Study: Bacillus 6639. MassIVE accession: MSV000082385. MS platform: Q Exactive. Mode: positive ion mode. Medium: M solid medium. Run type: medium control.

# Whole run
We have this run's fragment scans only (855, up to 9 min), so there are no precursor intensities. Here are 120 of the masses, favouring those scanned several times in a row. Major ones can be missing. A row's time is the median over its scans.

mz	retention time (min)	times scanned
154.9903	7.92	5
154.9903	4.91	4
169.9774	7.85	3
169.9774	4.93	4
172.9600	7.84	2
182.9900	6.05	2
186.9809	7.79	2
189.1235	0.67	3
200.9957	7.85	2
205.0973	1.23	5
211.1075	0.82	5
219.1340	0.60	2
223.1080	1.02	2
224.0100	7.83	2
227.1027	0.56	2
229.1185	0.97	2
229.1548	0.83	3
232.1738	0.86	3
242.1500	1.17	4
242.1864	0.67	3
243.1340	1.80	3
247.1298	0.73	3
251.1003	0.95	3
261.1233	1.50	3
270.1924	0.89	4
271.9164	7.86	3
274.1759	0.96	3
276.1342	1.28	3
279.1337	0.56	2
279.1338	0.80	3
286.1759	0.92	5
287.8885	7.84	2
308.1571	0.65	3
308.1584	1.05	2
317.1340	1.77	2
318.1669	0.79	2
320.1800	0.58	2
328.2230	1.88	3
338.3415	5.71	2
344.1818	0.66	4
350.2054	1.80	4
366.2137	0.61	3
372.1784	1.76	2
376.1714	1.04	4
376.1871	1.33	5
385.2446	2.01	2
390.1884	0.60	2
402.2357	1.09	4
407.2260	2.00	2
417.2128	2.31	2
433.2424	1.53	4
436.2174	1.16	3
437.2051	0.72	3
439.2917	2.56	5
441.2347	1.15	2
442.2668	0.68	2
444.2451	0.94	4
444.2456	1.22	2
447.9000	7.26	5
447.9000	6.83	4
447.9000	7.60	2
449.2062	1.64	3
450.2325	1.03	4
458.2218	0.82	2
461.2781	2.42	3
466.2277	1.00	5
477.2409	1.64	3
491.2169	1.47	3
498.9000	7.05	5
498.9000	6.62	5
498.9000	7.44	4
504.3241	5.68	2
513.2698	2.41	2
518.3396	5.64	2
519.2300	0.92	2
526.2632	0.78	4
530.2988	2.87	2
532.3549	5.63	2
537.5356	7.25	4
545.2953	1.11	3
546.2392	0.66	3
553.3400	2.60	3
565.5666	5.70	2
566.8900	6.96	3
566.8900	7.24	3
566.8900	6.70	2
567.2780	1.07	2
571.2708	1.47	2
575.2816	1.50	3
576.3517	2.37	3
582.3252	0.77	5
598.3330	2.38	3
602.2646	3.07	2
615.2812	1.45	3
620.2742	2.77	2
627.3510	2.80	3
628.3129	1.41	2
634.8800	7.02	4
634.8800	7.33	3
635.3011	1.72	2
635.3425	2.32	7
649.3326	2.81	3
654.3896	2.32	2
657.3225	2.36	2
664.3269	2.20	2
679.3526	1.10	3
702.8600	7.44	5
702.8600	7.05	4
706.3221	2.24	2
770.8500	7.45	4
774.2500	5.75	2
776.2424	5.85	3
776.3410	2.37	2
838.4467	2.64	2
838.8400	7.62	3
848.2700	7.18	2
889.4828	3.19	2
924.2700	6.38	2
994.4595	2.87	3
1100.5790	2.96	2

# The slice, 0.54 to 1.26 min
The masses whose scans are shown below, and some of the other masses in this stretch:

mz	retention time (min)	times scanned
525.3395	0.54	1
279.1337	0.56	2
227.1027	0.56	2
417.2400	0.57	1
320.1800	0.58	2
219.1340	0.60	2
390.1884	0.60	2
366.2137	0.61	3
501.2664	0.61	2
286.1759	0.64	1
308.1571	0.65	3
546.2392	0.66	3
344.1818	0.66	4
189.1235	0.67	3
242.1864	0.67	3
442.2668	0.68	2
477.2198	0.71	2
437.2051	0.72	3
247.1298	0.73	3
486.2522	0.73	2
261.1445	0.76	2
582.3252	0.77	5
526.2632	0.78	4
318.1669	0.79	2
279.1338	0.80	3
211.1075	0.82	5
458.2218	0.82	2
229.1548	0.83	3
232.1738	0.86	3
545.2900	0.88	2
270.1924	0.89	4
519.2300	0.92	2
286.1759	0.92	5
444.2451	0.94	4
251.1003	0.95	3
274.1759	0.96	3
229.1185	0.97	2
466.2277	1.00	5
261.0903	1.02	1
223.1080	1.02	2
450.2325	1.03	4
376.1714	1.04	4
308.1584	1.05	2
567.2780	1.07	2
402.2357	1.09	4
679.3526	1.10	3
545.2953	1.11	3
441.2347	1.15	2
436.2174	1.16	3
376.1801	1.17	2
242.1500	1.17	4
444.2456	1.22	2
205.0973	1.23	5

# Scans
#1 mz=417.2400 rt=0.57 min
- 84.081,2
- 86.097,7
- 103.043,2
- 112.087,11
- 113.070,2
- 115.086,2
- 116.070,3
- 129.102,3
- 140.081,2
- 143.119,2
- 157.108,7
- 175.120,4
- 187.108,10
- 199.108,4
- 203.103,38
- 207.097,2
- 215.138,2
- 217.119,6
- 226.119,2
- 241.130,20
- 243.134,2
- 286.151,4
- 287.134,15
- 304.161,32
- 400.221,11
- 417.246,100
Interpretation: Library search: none. Formula: undetermined. Small ions: 157.108 C6H13N4O+, 140.081 C6H10N3O+, 116.070 C5H10NO2+, 86.097 C5H12N+, 84.081 C5H10N+. Commonly read as 86.097 (leucine or isoleucine immonium), though other structures fit.

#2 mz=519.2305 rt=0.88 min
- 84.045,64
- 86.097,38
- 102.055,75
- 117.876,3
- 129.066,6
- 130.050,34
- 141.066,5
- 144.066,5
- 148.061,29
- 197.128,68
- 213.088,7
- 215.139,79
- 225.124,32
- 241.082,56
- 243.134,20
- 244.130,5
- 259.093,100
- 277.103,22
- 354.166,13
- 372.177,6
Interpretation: C21H35N4O11+; most likely C21H34N4O11 as [M+H]+. No structure assigned. Estimated probability 0.99. Class: Polypeptides.
Peak formulas, by exact mass:
  372.177: C16H26N3O7+ (loss of C5H9NO4)
  354.166: C16H24N3O6+ (loss of C5H11NO5)
  277.103: C10H17N2O7+
  259.093: C10H15N2O6+
  244.130: C10H18N3O4+
  243.134: C11H19N2O4+
  241.082: C10H13N2O5+
  225.124: C11H17N2O3+
  215.139: C10H19N2O3+
  213.088: C9H13N2O4+
  197.128: C10H17N2O2+
  148.061: C5H10NO4+
  144.066: C6H10NO3+
  141.066: C6H9N2O2+
  130.050: C5H8NO3+
  129.066: C5H9N2O2+
  102.055: C4H8NO2+
  86.097: C5H12N+
  84.045: C4H6NO+
Candidates for C21H34N4O11 [M+H]+, with the chance of each:
  0.15 CC(C)CC(NC(=O)C(N)CCC(=O)O)C(=O)NC(CCC(=O)O)C(=O)NC(CCC(=O)O)C(=O)O (in silico)
  0.85 something else

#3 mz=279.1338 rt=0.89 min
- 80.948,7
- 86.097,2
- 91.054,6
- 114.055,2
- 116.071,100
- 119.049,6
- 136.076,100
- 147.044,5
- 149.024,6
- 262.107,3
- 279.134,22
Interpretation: C14H18N2O4, seen as [M+H]+. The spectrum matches tyrosyl-proline, NC(Cc1ccc(O)cc1)C(=O)N1CCCC1C(=O)O (MSI level 2). Isomers are not excluded. Belongs to Organic acids and derivatives > Carboxylic acids and derivatives.
Peak formulas, by exact mass:
  279.134: C14H19N2O4+ (precursor)
  262.107: C14H16NO4+ (loss of NH3)
  147.044: C9H7O2+ (loss of C5H12N2O2)
  136.076: C8H10NO+ tyrosine immonium
  119.049: C8H7O+ (loss of C6H12N2O3)
  116.071: C5H10NO2+ (*N1CCCC1C(=O)O)
  114.055: C5H8NO2+ (*N1CCCC1C(=O)O)
  91.054: C7H7+ benzyl/tropylium

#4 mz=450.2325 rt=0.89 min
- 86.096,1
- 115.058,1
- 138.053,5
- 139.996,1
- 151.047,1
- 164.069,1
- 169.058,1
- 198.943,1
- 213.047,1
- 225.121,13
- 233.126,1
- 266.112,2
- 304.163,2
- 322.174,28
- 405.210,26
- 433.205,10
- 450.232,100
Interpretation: C19H33N5NaO6+; most likely C19H33N5O6 as [M+Na]+. No structure assigned. Estimated probability 0.99. Class: Polypeptides.
Peak formulas, by exact mass:
  450.232: C19H33N5NaO6+ (precursor)
  433.205: C19H30N4NaO6+ (loss of NH3)
  405.210: C18H30N4NaO5+ (loss of CH3NO)
  266.112: C10H17N3NaO4+ (loss of C9H16N2O2)
  225.121: C9H18N2NaO3+
  169.058: C5H10N2NaO3+
  138.053: C5H9NNaO2+
Candidates for C19H33N5O6 [M+Na]+, with the chance of each:
  0.14 CC(C)CC(NC(=O)C(C)N)C(=O)N1CCCC1C(=O)NC(CCC(N)=O)C(=O)O (in silico)
  0.05 CCC(C)C(NC(=O)C(C)N)C(=O)N1CCCC1C(=O)NC(CCC(N)=O)C(=O)O (in silico)
  0.81 something else

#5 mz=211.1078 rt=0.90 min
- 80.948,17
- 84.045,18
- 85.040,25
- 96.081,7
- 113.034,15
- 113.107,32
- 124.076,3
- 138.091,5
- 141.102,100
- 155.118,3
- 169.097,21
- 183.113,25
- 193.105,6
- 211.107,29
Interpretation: Composition C10H15N2O3+; not identified further. Estimated probability 0.96. Class: Carboxylic acids and derivatives.
Peak formulas, by exact mass:
  211.107: C10H15N2O3+ (precursor)
  183.113: C9H15N2O2+ (loss of CO)
  169.097: C8H13N2O2+ (loss of C2H2O)
  141.102: C7H13N2O+ (loss of C3H2O2)
  138.091: C8H12NO+ (loss of C2H3NO2)
  113.107: C6H13N2+ (loss of C4H2O3)
  113.034: C4H5N2O2+ (loss of C6H10O)
  96.081: C6H10N+ (loss of C4H5NO3)
  85.040: C3H5N2O+ (loss of C7H10O2)
  84.045: C4H6NO+ (loss of C6H9NO2)
Candidates, with the chance of each:
  0.25 CC(C)CC1NC(=O)C(CC(=O)O)NC1=O as [M+H-H2O]+
  0.08 1-acetyl-3-(2-methylpropylidene)piperazine-2,5-dione, CC(=O)N1CC(=O)NC(=CC(C)C)C1=O as [M+H]+
  0.67 something else

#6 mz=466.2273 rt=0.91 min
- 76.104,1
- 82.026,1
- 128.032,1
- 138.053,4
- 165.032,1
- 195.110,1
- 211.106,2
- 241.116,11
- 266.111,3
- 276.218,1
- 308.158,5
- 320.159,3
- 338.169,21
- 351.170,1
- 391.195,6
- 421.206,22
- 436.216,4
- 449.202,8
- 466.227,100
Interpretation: C19H33N5NaO7+; most likely C19H33N5O7 as [M+Na]+. No structure assigned. Estimated probability 0.97.
Peak formulas, by exact mass:
  466.227: C19H33N5NaO7+ (precursor)
  449.202: C19H30N4NaO7+ (loss of NH3)
  436.216: C18H31N5NaO6+ (loss of CH2O)
  421.206: C18H30N4NaO6+ (loss of CH3NO)
  391.195: C17H28N4NaO5+ (loss of C2H5NO2)
  320.159: C14H23N3NaO4+ (loss of C5H10N2O3)
  241.116: C9H18N2NaO4+
  211.106: C8H16N2NaO3+
  138.053: C5H9NNaO2+
  128.032: C3H7NNaO3+

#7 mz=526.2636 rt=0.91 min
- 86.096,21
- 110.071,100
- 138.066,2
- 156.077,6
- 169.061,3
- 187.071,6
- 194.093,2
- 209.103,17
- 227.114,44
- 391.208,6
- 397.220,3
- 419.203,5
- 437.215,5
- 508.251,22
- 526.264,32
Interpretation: C22H36N7O8+; most likely C22H35N7O8 as [M+H]+. No structure assigned. Estimated probability 0.99. Class: Polypeptides.
Peak formulas, by exact mass:
  526.264: C22H36N7O8+ (precursor)
  508.251: C22H34N7O7+ (loss of H2O)
  437.215: C19H29N6O6+ (loss of C3H7NO2)
  419.203: C19H27N6O5+ (loss of C3H9NO3)
  227.114: C9H15N4O3+
  187.071: C7H11N2O4+
  156.077: C6H10N3O2+
  110.071: C5H8N3+
  86.096: C5H12N+
Candidates for C22H35N7O8 [M+H]+, with the chance of each:
  0.14 CCC(C)C(NC(=O)CNC(=O)C(N)CCC(=O)O)C(=O)NC(Cc1cnc[nH]1)C(=O)NC(C)C(=O)O (in silico)
  0.08 CC(C)CC(NC(=O)CNC(=O)C(N)CCC(=O)O)C(=O)NC(Cc1cnc[nH]1)C(=O)NC(C)C(=O)O
  0.78 something else

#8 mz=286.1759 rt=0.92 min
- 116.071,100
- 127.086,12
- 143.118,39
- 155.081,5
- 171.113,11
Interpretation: C13H24N3O4+; most likely C13H23N3O4 as [M+H]+. No structure assigned. Estimated probability 0.97. Class: Carboxylic acids and derivatives.
Peak formulas, by exact mass:
  171.113: C8H15N2O2+ (loss of C5H9NO2)
  155.081: C7H11N2O2+ (loss of C6H13NO2)
  143.118: C7H15N2O+ (loss of C6H9NO3)
  127.086: C6H11N2O+ (loss of C7H13NO3)
  116.071: C5H10NO2+ (loss of C8H14N2O2)
Candidates for C13H23N3O4 [M+H]+, with the chance of each:
  0.14 Gly-Leu-Pro, CC(C)CC(NC(=O)CN)C(=O)N1CCCC1C(=O)O
  0.09 Ala-Val-Pro, CC(N)C(=O)NC(C(=O)N1CCCC1C(=O)O)C(C)C
  0.06 Gly-Ile-Pro, CCC(C)C(NC(=O)CN)C(=O)N1CCCC1C(=O)O
  0.06 CC(C)CC(N)C(=O)NCC(=O)N1CCCC1C(=O)O
  0.03 Val-Ala-Pro, CC(NC(=O)C(N)C(C)C)C(=O)N1CCCC1C(=O)O
  0.62 something else

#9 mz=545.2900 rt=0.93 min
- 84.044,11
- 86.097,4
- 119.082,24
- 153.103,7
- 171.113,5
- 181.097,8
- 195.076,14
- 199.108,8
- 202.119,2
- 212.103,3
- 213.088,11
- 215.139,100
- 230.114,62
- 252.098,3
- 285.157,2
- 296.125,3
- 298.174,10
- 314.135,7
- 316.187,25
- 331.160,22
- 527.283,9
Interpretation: C23H41N6O9+; most likely C23H40N6O9 as [M+H]+. No structure assigned. Estimated probability 0.98. Class: Carboxylic acids and derivatives.
Peak formulas, by exact mass:
  527.283: C23H39N6O8+ (loss of H2O)
  331.160: C13H23N4O6+
  316.187: C14H26N3O5+
  314.135: C13H20N3O6+
  230.114: C9H16N3O4+
  215.139: C10H19N2O3+
  199.108: C9H15N2O3+
  195.076: C9H11N2O3+
  181.097: C9H13N2O2+
  171.113: C8H15N2O2+
  153.103: C8H13N2O+
  119.082: C4H11N2O2+
  84.044: C4H6NO+
Candidates for C23H40N6O9 [M+H]+, with the chance of each:
  0.22 CC(C)C(NC(=O)C1CCCN1C(=O)C(NC(=O)C(CCC(N)=O)NC(=O)C(N)C(C)O)C(C)O)C(=O)O (in silico)
  0.78 something else

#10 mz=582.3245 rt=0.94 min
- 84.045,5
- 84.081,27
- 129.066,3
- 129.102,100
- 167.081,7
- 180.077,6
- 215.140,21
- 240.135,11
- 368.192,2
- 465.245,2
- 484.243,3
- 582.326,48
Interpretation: Composition C26H44N7O8+; not identified further. Estimated probability 0.94. Class: Polypeptides.
Peak formulas, by exact mass:
  582.326: C26H44N7O8+ (precursor)
  240.135: C11H18N3O3+
  215.140: C10H19N2O3+
  180.077: C8H10N3O2+
  167.081: C8H11N2O2+
  129.102: C6H13N2O+
  84.081: C5H10N+
  84.045: C4H6NO+

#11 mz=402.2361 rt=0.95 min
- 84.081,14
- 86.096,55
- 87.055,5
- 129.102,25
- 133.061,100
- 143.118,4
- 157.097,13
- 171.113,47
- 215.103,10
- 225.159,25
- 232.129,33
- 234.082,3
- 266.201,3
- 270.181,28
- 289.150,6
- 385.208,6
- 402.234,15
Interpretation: C17H32N5O6+; most likely C17H31N5O6 as [M+H]+. No structure assigned. Estimated probability 0.98. Class: Polypeptides.
Peak formulas, by exact mass:
  402.234: C17H32N5O6+ (precursor)
  385.208: C17H29N4O6+ (loss of NH3)
  289.150: C11H21N4O5+ (loss of C6H11NO)
  270.181: C13H24N3O3+ (loss of C4H8N2O3)
  232.129: C9H18N3O4+ (loss of C8H14N2O2)
  225.159: C12H21N2O2+ (loss of C5H11N3O4)
  215.103: C9H15N2O4+ (loss of C8H17N3O2)
  171.113: C8H15N2O2+
  157.097: C7H13N2O2+
  133.061: C4H9N2O3+
  129.102: C6H13N2O+
  87.055: C3H7N2O+
  86.096: C5H12N+
  84.081: C5H10N+
Candidates for C17H31N5O6 [M+H]+, with the chance of each:
  0.07 CCC(C)C(N)C(=O)NCC(=O)NC(C(=O)NC(CC(N)=O)C(=O)O)C(C)C (in silico)
  0.05 CC(C)CC(N)C(=O)NCC(=O)NC(C(=O)NC(CC(N)=O)C(=O)O)C(C)C (in silico)
  0.88 something else

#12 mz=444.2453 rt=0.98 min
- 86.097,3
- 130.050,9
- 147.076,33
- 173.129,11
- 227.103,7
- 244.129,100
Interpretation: Appears at about the same time as scan 6, and the two masses fit one molecule, C19H33N5O7, as [M+Na]+ there and [M+H]+ here. That would make the ion C19H34N5O7+.
Peak formulas, by exact mass:
  244.129: C10H18N3O4+
  227.103: C10H15N2O4+
  173.129: C8H17N2O2+
  147.076: C5H11N2O3+
  130.050: C5H8NO3+
Candidates for C19H33N5O7 [M+H]+, with the chance of each:
  0.13 CCC(C)C(NC(=O)C(N)CO)C(=O)N1CCCC1C(=O)NC(CCC(N)=O)C(=O)O (in silico)
  0.06 CC(C)CC(NC(=O)C(N)CO)C(=O)N1CCCC1C(=O)NC(CCC(N)=O)C(=O)O (in silico)
  0.81 something else

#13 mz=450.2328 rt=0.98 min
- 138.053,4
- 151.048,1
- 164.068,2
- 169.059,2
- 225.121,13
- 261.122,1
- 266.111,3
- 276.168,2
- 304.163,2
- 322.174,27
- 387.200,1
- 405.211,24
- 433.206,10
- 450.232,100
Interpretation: C19H33N5NaO6+; most likely C19H33N5O6 as [M+Na]+. No structure assigned. Estimated probability 0.99. Class: Polypeptides.
Peak formulas, by exact mass:
  450.232: C19H33N5NaO6+ (precursor)
  433.206: C19H30N4NaO6+ (loss of NH3)
  405.211: C18H30N4NaO5+ (loss of CH3NO)
  225.121: C9H18N2NaO3+
  169.059: C5H10N2NaO3+
  164.068: C7H11NNaO2+
  138.053: C5H9NNaO2+
Candidates for C19H33N5O6 [M+Na]+, with the chance of each:
  0.14 CC(C)CC(NC(=O)C(C)N)C(=O)N1CCCC1C(=O)NC(CCC(N)=O)C(=O)O (in silico)
  0.05 CCC(C)C(NC(=O)C(C)N)C(=O)N1CCCC1C(=O)NC(CCC(N)=O)C(=O)O (in silico)
  0.81 something else

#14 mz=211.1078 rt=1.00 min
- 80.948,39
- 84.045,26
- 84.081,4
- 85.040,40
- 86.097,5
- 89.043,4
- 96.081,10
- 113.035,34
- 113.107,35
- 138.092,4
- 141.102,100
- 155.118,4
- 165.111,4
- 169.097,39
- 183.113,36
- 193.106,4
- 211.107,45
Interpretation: Composition C10H15N2O3+; not identified further. Estimated probability 0.96. Class: Carboxylic acids and derivatives.
Peak formulas, by exact mass:
  211.107: C10H15N2O3+ (precursor)
  183.113: C9H15N2O2+ (loss of CO)
  169.097: C8H13N2O2+ (loss of C2H2O)
  141.102: C7H13N2O+ (loss of C3H2O2)
  138.092: C8H12NO+ (loss of C2H3NO2)
  113.107: C6H13N2+ (loss of C4H2O3)
  113.035: C4H5N2O2+ (loss of C6H10O)
  96.081: C6H10N+ (loss of C4H5NO3)
  86.097: C5H12N+ (loss of C5H3NO3)
  85.040: C3H5N2O+ (loss of C7H10O2)
  84.081: C5H10N+ (loss of C5H5NO3)
  84.045: C4H6NO+ (loss of C6H9NO2)
Candidates, with the chance of each:
  0.25 CC(C)CC1NC(=O)C(CC(=O)O)NC1=O as [M+H-H2O]+
  0.08 1-acetyl-3-(2-methylpropylidene)piperazine-2,5-dione, CC(=O)N1CC(=O)NC(=CC(C)C)C1=O as [M+H]+
  0.67 something else

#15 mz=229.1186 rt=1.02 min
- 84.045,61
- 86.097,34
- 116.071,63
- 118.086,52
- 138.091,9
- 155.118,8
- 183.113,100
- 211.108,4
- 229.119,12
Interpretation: Level 3: C10H16N2O4 | [M+H]+ | Pyroglutamylvaline or isomer | CC(C)C(NC(=O)C1CCC(=O)N1)C(=O)O. (Organic acids and derivatives > Carboxylic acids and derivatives).
Peak formulas, by exact mass:
  229.119: C10H17N2O4+ (precursor)
  211.108: C10H15N2O3+ (loss of H2O)
  183.113: C9H15N2O2+ (loss of CH2O2)
  155.118: C8H15N2O+ (loss of C2H2O3)
  138.091: C8H12NO+ (loss of C2H5NO3)
  118.086: C5H12NO2+ (loss of C5H5NO2)
  116.071: C5H10NO2+ (loss of C5H7NO2)
  86.097: C5H12N+ (loss of C5H5NO4)
  84.045: C4H6NO+ (loss of C6H11NO3)

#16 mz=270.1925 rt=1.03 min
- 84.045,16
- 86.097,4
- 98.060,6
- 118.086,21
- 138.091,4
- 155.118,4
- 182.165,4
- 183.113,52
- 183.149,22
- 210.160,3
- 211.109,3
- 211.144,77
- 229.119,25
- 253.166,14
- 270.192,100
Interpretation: C12H24N5O2+; most likely C12H23N5O2 as [M+H]+. No structure assigned. Estimated probability 0.94. Class: Carboxylic acids and derivatives.
Peak formulas, by exact mass:
  270.192: C12H24N5O2+ (precursor)
  253.166: C12H21N4O2+ (loss of NH3)
  211.144: C11H19N2O2+ (loss of CH5N3)
  210.160: C11H20N3O+ (loss of CH4N2O)
  183.149: C10H19N2O+ (loss of C2H5N3O)
  183.113: C9H15N2O2+ (loss of C3H9N3)
  182.165: C10H20N3+ (loss of C2H4N2O2)
  155.118: C8H15N2O+ (loss of C4H9N3O)
  138.091: C8H12NO+ (loss of C4H12N4O)
  118.086: C5H12NO2+ (loss of C7H12N4)
  98.060: C5H8NO+ (loss of C7H16N4O)
  86.097: C5H12N+ (loss of C7H12N4O2)
  84.045: C4H6NO+ (loss of C8H18N4O)
Candidates for C12H23N5O2 [M+H]+, with the chance of each:
  0.50 cyclo(L-Leu-Arg), CC(C)CC1NC(=O)C(CCCNC(=N)N)NC1=O
  0.06 CCC(C)C1NC(=O)C(CCCNC(=N)N)NC1=O (in silico)
  0.44 something else

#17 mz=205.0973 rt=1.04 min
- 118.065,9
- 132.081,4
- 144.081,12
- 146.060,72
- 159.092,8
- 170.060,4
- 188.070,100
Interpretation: C11H12N2O2, seen as [M+H]+. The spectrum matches Tryptophan, NC(Cc1c[nH]c2ccccc12)C(=O)O (MSI level 2). Alternative with the same formula: O=C(O)CNCc1c[nH]c2ccccc12. (Organoheterocyclic compounds > Indoles and derivatives).
Peak formulas, by exact mass:
  188.070: C11H10NO2+ (loss of NH3)
  170.060: C11H8NO+ (loss of H2O + NH3)
  159.092: C10H11N2+ (loss of CH2O2)
  146.060: C9H8NO+ (loss of C2H5NO)
  144.081: C10H10N+ (loss of CH3NO2)
  132.081: C9H10N+ (loss of C2H3NO2)
  118.065: C8H8N+ (loss of C3H5NO2)

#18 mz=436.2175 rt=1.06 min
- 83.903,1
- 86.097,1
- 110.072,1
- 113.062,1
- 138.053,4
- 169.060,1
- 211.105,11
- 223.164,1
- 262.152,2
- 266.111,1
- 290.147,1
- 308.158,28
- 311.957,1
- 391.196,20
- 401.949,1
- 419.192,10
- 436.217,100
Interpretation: C18H31N5NaO6+; most likely C18H31N5O6 as [M+Na]+. No structure assigned. Estimated probability 1.00. Class: Polypeptides.
Peak formulas, by exact mass:
  436.217: C18H31N5NaO6+ (precursor)
  419.192: C18H28N4NaO6+ (loss of NH3)
  391.196: C17H28N4NaO5+ (loss of CH3NO)
  211.105: C8H16N2NaO3+
  138.053: C5H9NNaO2+
Candidates for C18H31N5O6 [M+Na]+, with the chance of each:
  0.07 CC(C)CC(N)C(=O)NCC(=O)N1CCCC1C(=O)NC(CCC(N)=O)C(=O)O (in silico)
  0.03 CCC(C)C(N)C(=O)NCC(=O)N1CCCC1C(=O)NC(CCC(N)=O)C(=O)O (in silico)
  0.90 something else

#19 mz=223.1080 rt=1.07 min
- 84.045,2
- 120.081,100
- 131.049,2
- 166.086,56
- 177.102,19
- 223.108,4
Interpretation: Level 2: Glycyl-L-phenylalanine | C11H14N2O3 | [M+H]+ | NCC(=O)NC(Cc1ccccc1)C(=O)O Stereochemistry is not determined. (Organic acids and derivatives / Carboxylic acids and derivatives).
Peak formulas, by exact mass:
  223.108: C11H15N2O3+ (precursor)
  177.102: C10H13N2O+ (loss of CH2O2)
  166.086: C9H12NO2+ (*NC(Cc1ccccc1)C(=O)O)
  131.049: C9H7O+ (loss of C2H8N2O2)
  120.081: C8H10N+ phenylalanine immonium

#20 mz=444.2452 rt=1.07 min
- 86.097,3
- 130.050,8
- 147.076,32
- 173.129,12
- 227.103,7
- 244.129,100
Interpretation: Elutes with scan 6, and the two masses fit one molecule, C19H33N5O7, as [M+Na]+ there and [M+H]+ here. That would make the ion C19H34N5O7+.
Peak formulas, by exact mass:
  244.129: C10H18N3O4+
  227.103: C10H15N2O4+
  173.129: C8H17N2O2+
  147.076: C5H11N2O3+
  130.050: C5H8NO3+
Candidates for C19H33N5O7 [M+H]+, with the chance of each:
  0.13 CCC(C)C(NC(=O)C(N)CO)C(=O)N1CCCC1C(=O)NC(CCC(N)=O)C(=O)O (in silico)
  0.06 CC(C)CC(NC(=O)C(N)CO)C(=O)N1CCCC1C(=O)NC(CCC(N)=O)C(=O)O (in silico)
  0.81 something else

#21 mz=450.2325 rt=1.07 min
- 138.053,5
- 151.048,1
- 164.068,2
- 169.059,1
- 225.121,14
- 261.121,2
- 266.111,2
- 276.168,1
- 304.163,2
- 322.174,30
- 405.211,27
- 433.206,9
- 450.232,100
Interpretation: C19H33N5NaO6+; most likely C19H33N5O6 as [M+Na]+. No structure assigned. Estimated probability 0.99. Class: Polypeptides.
Peak formulas, by exact mass:
  450.232: C19H33N5NaO6+ (precursor)
  433.206: C19H30N4NaO6+ (loss of NH3)
  405.211: C18H30N4NaO5+ (loss of CH3NO)
  261.121: C12H18N2NaO3+ (loss of C7H15N3O3)
  225.121: C9H18N2NaO3+
  164.068: C7H11NNaO2+
  138.053: C5H9NNaO2+
Candidates for C19H33N5O6 [M+Na]+, with the chance of each:
  0.14 CC(C)CC(NC(=O)C(C)N)C(=O)N1CCCC1C(=O)NC(CCC(N)=O)C(=O)O (in silico)
  0.05 CCC(C)C(NC(=O)C(C)N)C(=O)N1CCCC1C(=O)NC(CCC(N)=O)C(=O)O (in silico)
  0.81 something else

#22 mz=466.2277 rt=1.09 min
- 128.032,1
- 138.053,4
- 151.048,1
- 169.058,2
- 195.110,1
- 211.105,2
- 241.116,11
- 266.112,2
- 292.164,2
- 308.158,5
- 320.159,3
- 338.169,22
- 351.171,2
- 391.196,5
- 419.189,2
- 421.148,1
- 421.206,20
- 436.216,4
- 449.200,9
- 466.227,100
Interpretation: C19H33N5NaO7+; most likely C19H33N5O7 as [M+Na]+. No structure assigned. Estimated probability 0.98.
Peak formulas, by exact mass:
  466.227: C19H33N5NaO7+ (precursor)
  449.200: C19H30N4NaO7+ (loss of NH3)
  436.216: C18H31N5NaO6+ (loss of CH2O)
  421.206: C18H30N4NaO6+ (loss of CH3NO)
  419.189: C18H28N4NaO6+ (loss of CH5NO)
  391.196: C17H28N4NaO5+ (loss of C2H5NO2)
  292.164: C13H23N3NaO3+ (loss of C6H10N2O4)
  241.116: C9H18N2NaO4+
  211.105: C8H16N2NaO3+
  195.110: C8H16N2NaO2+
  169.058: C5H10N2NaO3+
  138.053: C5H9NNaO2+

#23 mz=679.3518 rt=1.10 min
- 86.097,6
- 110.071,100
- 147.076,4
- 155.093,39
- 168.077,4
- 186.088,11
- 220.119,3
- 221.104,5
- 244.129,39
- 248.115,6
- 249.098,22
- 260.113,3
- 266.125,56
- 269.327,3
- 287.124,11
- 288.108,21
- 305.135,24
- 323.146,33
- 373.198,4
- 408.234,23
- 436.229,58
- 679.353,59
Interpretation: C29H47N10O9+; most likely C29H46N10O9 as [M+H]+. No structure assigned. Estimated probability 0.96. Class: Polypeptides.
Peak formulas, by exact mass:
  679.353: C29H47N10O9+ (precursor)
  248.115: C11H14N5O2+
  244.129: C10H18N3O4+
  221.104: C10H13N4O2+
  186.088: C7H12N3O3+
  155.093: C6H11N4O+
  147.076: C5H11N2O3+
  110.071: C5H8N3+
  86.097: C5H12N+
Candidates for C29H46N10O9 [M+H]+, with the chance of each:
  0.46 CC(C)CC(NC(=O)CNC(=O)C(CCC(N)=O)NC(=O)C(N)Cc1cnc[nH]1)C(=O)N1CCCC1C(=O)NC(CCC(N)=O)C(=O)O
  0.05 CCC(C)C(NC(=O)CNC(=O)C(CCC(N)=O)NC(=O)C(N)Cc1cnc[nH]1)C(=O)N1CCCC1C(=O)NC(CCC(N)=O)C(=O)O (in silico)
  0.49 something else

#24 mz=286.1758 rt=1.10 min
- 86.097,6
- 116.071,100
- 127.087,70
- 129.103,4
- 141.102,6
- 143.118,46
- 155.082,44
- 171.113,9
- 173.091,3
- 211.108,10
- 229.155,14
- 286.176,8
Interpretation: C13H24N3O4+; most likely C13H23N3O4 as [M+H]+. No structure assigned. Estimated probability 1.00. Class: Carboxylic acids and derivatives.
Peak formulas, by exact mass:
  286.176: C13H24N3O4+ (precursor)
  229.155: C11H21N2O3+ (loss of C2H3NO)
  211.108: C10H15N2O3+ (loss of C3H9NO)
  171.113: C8H15N2O2+ (loss of C5H9NO2)
  155.082: C7H11N2O2+ (loss of C6H13NO2)
  143.118: C7H15N2O+ (loss of C6H9NO3)
  141.102: C7H13N2O+ (loss of C6H11NO3)
  127.087: C6H11N2O+ (loss of C7H13NO3)
  116.071: C5H10NO2+ (loss of C8H14N2O2)
  86.097: C5H12N+
Candidates for C13H23N3O4 [M+H]+, with the chance of each:
  0.15 Gly-Leu-Pro, CC(C)CC(NC(=O)CN)C(=O)N1CCCC1C(=O)O
  0.05 Gly-Ile-Pro, CCC(C)C(NC(=O)CN)C(=O)N1CCCC1C(=O)O
  0.80 something else

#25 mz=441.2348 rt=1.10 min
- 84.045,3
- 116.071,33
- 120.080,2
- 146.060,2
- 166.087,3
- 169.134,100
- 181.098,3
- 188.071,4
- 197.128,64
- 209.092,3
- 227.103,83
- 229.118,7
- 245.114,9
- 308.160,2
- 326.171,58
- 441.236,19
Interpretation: C20H33N4O7+; most likely C20H32N4O7 as [M+H]+. No structure assigned. Estimated probability 1.00. Class: Polypeptides.
Peak formulas, by exact mass:
  441.236: C20H33N4O7+ (precursor)
  326.171: C15H24N3O5+ (loss of C5H9NO2)
  245.114: C10H17N2O5+ (loss of C10H16N2O2)
  229.118: C10H17N2O4+
  227.103: C10H15N2O4+
  197.128: C10H17N2O2+
  169.134: C9H17N2O+
  116.071: C5H10NO2+
Candidates for C20H32N4O7 [M+H]+, with the chance of each:
  0.22 CC(C)C(NC(=O)C1CCCN1)C(=O)NC(CCC(=O)O)C(=O)N1CCCC1C(=O)O (in silico)
  0.78 something else

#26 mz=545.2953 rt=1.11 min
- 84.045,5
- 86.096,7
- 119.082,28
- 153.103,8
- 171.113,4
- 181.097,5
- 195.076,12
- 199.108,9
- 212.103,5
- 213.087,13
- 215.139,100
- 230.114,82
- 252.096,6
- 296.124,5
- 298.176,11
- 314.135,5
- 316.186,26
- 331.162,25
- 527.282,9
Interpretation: C23H41N6O9+; most likely C23H40N6O9 as [M+H]+. No structure assigned. Estimated probability 0.98. Class: Carboxylic acids and derivatives.
Peak formulas, by exact mass:
  527.282: C23H39N6O8+ (loss of H2O)
  331.162: C13H23N4O6+
  316.186: C14H26N3O5+
  314.135: C13H20N3O6+
  298.176: C14H24N3O4+
  296.124: C13H18N3O5+
  230.114: C9H16N3O4+
  215.139: C10H19N2O3+
  213.087: C9H13N2O4+
  212.103: C9H14N3O3+
  199.108: C9H15N2O3+
  195.076: C9H11N2O3+
  181.097: C9H13N2O2+
  153.103: C8H13N2O+
  119.082: C4H11N2O2+
  86.096: C5H12N+
  84.045: C4H6NO+
Candidates for C23H40N6O9 [M+H]+, with the chance of each:
  0.22 CC(C)C(NC(=O)C1CCCN1C(=O)C(NC(=O)C(CCC(N)=O)NC(=O)C(N)C(C)O)C(C)O)C(=O)O (in silico)
  0.78 something else

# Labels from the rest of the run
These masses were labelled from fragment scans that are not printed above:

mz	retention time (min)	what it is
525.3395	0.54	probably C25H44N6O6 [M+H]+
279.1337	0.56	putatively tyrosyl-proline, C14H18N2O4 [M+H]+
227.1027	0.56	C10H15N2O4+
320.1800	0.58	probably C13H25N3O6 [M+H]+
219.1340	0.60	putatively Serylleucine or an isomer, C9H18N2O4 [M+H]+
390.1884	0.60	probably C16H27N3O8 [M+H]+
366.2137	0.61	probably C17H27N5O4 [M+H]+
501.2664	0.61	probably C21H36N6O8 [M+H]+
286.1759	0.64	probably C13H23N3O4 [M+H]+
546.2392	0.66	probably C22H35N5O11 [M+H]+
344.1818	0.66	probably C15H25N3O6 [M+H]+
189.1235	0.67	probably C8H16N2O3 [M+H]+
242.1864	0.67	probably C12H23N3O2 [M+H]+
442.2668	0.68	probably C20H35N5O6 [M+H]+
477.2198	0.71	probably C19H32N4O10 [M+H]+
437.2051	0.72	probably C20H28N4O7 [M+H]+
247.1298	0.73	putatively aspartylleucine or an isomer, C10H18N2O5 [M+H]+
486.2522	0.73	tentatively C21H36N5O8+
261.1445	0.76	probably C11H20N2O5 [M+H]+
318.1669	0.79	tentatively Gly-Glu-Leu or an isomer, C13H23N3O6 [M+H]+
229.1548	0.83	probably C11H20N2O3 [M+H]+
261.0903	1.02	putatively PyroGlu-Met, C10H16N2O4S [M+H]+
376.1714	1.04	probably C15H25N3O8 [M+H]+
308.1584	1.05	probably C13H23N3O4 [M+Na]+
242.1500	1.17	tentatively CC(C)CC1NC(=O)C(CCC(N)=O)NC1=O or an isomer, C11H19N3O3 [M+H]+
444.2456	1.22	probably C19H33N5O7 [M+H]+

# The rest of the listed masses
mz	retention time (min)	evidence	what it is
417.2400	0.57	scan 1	not assigned
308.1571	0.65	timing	probably [M+Na]+ of the molecule that gives 286.1759 (C13H23N3O4)
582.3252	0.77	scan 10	C26H44N7O8+
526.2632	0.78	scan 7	probably C22H35N7O8 [M+H]+
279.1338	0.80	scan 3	putatively tyrosyl-proline, C14H18N2O4 [M+H]+
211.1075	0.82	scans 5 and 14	C10H15N2O3+
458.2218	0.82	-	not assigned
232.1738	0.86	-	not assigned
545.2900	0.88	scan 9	probably C23H40N6O9 [M+H]+
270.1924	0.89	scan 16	probably C12H23N5O2 [M+H]+
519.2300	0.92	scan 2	probably C21H34N4O11 [M+H]+
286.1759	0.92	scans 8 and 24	probably C13H23N3O4 [M+H]+
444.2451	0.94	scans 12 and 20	probably C19H33N5O7 [M+H]+
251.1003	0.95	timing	probably [M+Na]+ of the molecule that gives 229.1185 (tentatively Pyroglutamylvaline or an isomer)
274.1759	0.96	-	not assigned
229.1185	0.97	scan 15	tentatively Pyroglutamylvaline or an isomer, C10H16N2O4 [M+H]+
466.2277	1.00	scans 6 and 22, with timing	probably [M+Na]+ of the molecule that gives 444.2451 (C19H33N5O7)
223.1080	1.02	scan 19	putatively Glycyl-L-phenylalanine, C11H14N2O3 [M+H]+
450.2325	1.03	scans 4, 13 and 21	probably C19H33N5O6 [M+Na]+
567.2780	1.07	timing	probably [M+Na]+ of the molecule that gives 545.2953 (C23H40N6O9)
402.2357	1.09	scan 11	probably C17H31N5O6 [M+H]+
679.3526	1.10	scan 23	probably C29H46N10O9 [M+H]+
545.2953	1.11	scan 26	probably C23H40N6O9 [M+H]+
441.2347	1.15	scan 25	probably C20H32N4O7 [M+H]+
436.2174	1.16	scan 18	probably C18H31N5O6 [M+Na]+
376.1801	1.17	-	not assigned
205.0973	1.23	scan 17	putatively Tryptophan or an isomer, C11H12N2O2 [M+H]+

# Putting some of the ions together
- At 0.64 min, 2 masses probably come from one molecule, C13H23N3O4: 286.1759 [M+H]+ and 308.1571 [M+Na]+.
- At 0.94 min, 2 masses probably come from one molecule, C19H33N5O7: 444.2451 [M+H]+ and 466.2277 [M+Na]+.
- At 0.97 min, 2 masses probably come from one molecule, tentatively Pyroglutamylvaline or an isomer (C10H16N2O4): 229.1185 [M+H]+ and 251.1003 [M+Na]+.
- At 1.11 min, 2 masses probably come from one molecule, C23H40N6O9: 545.2953 [M+H]+ and 567.2780 [M+Na]+.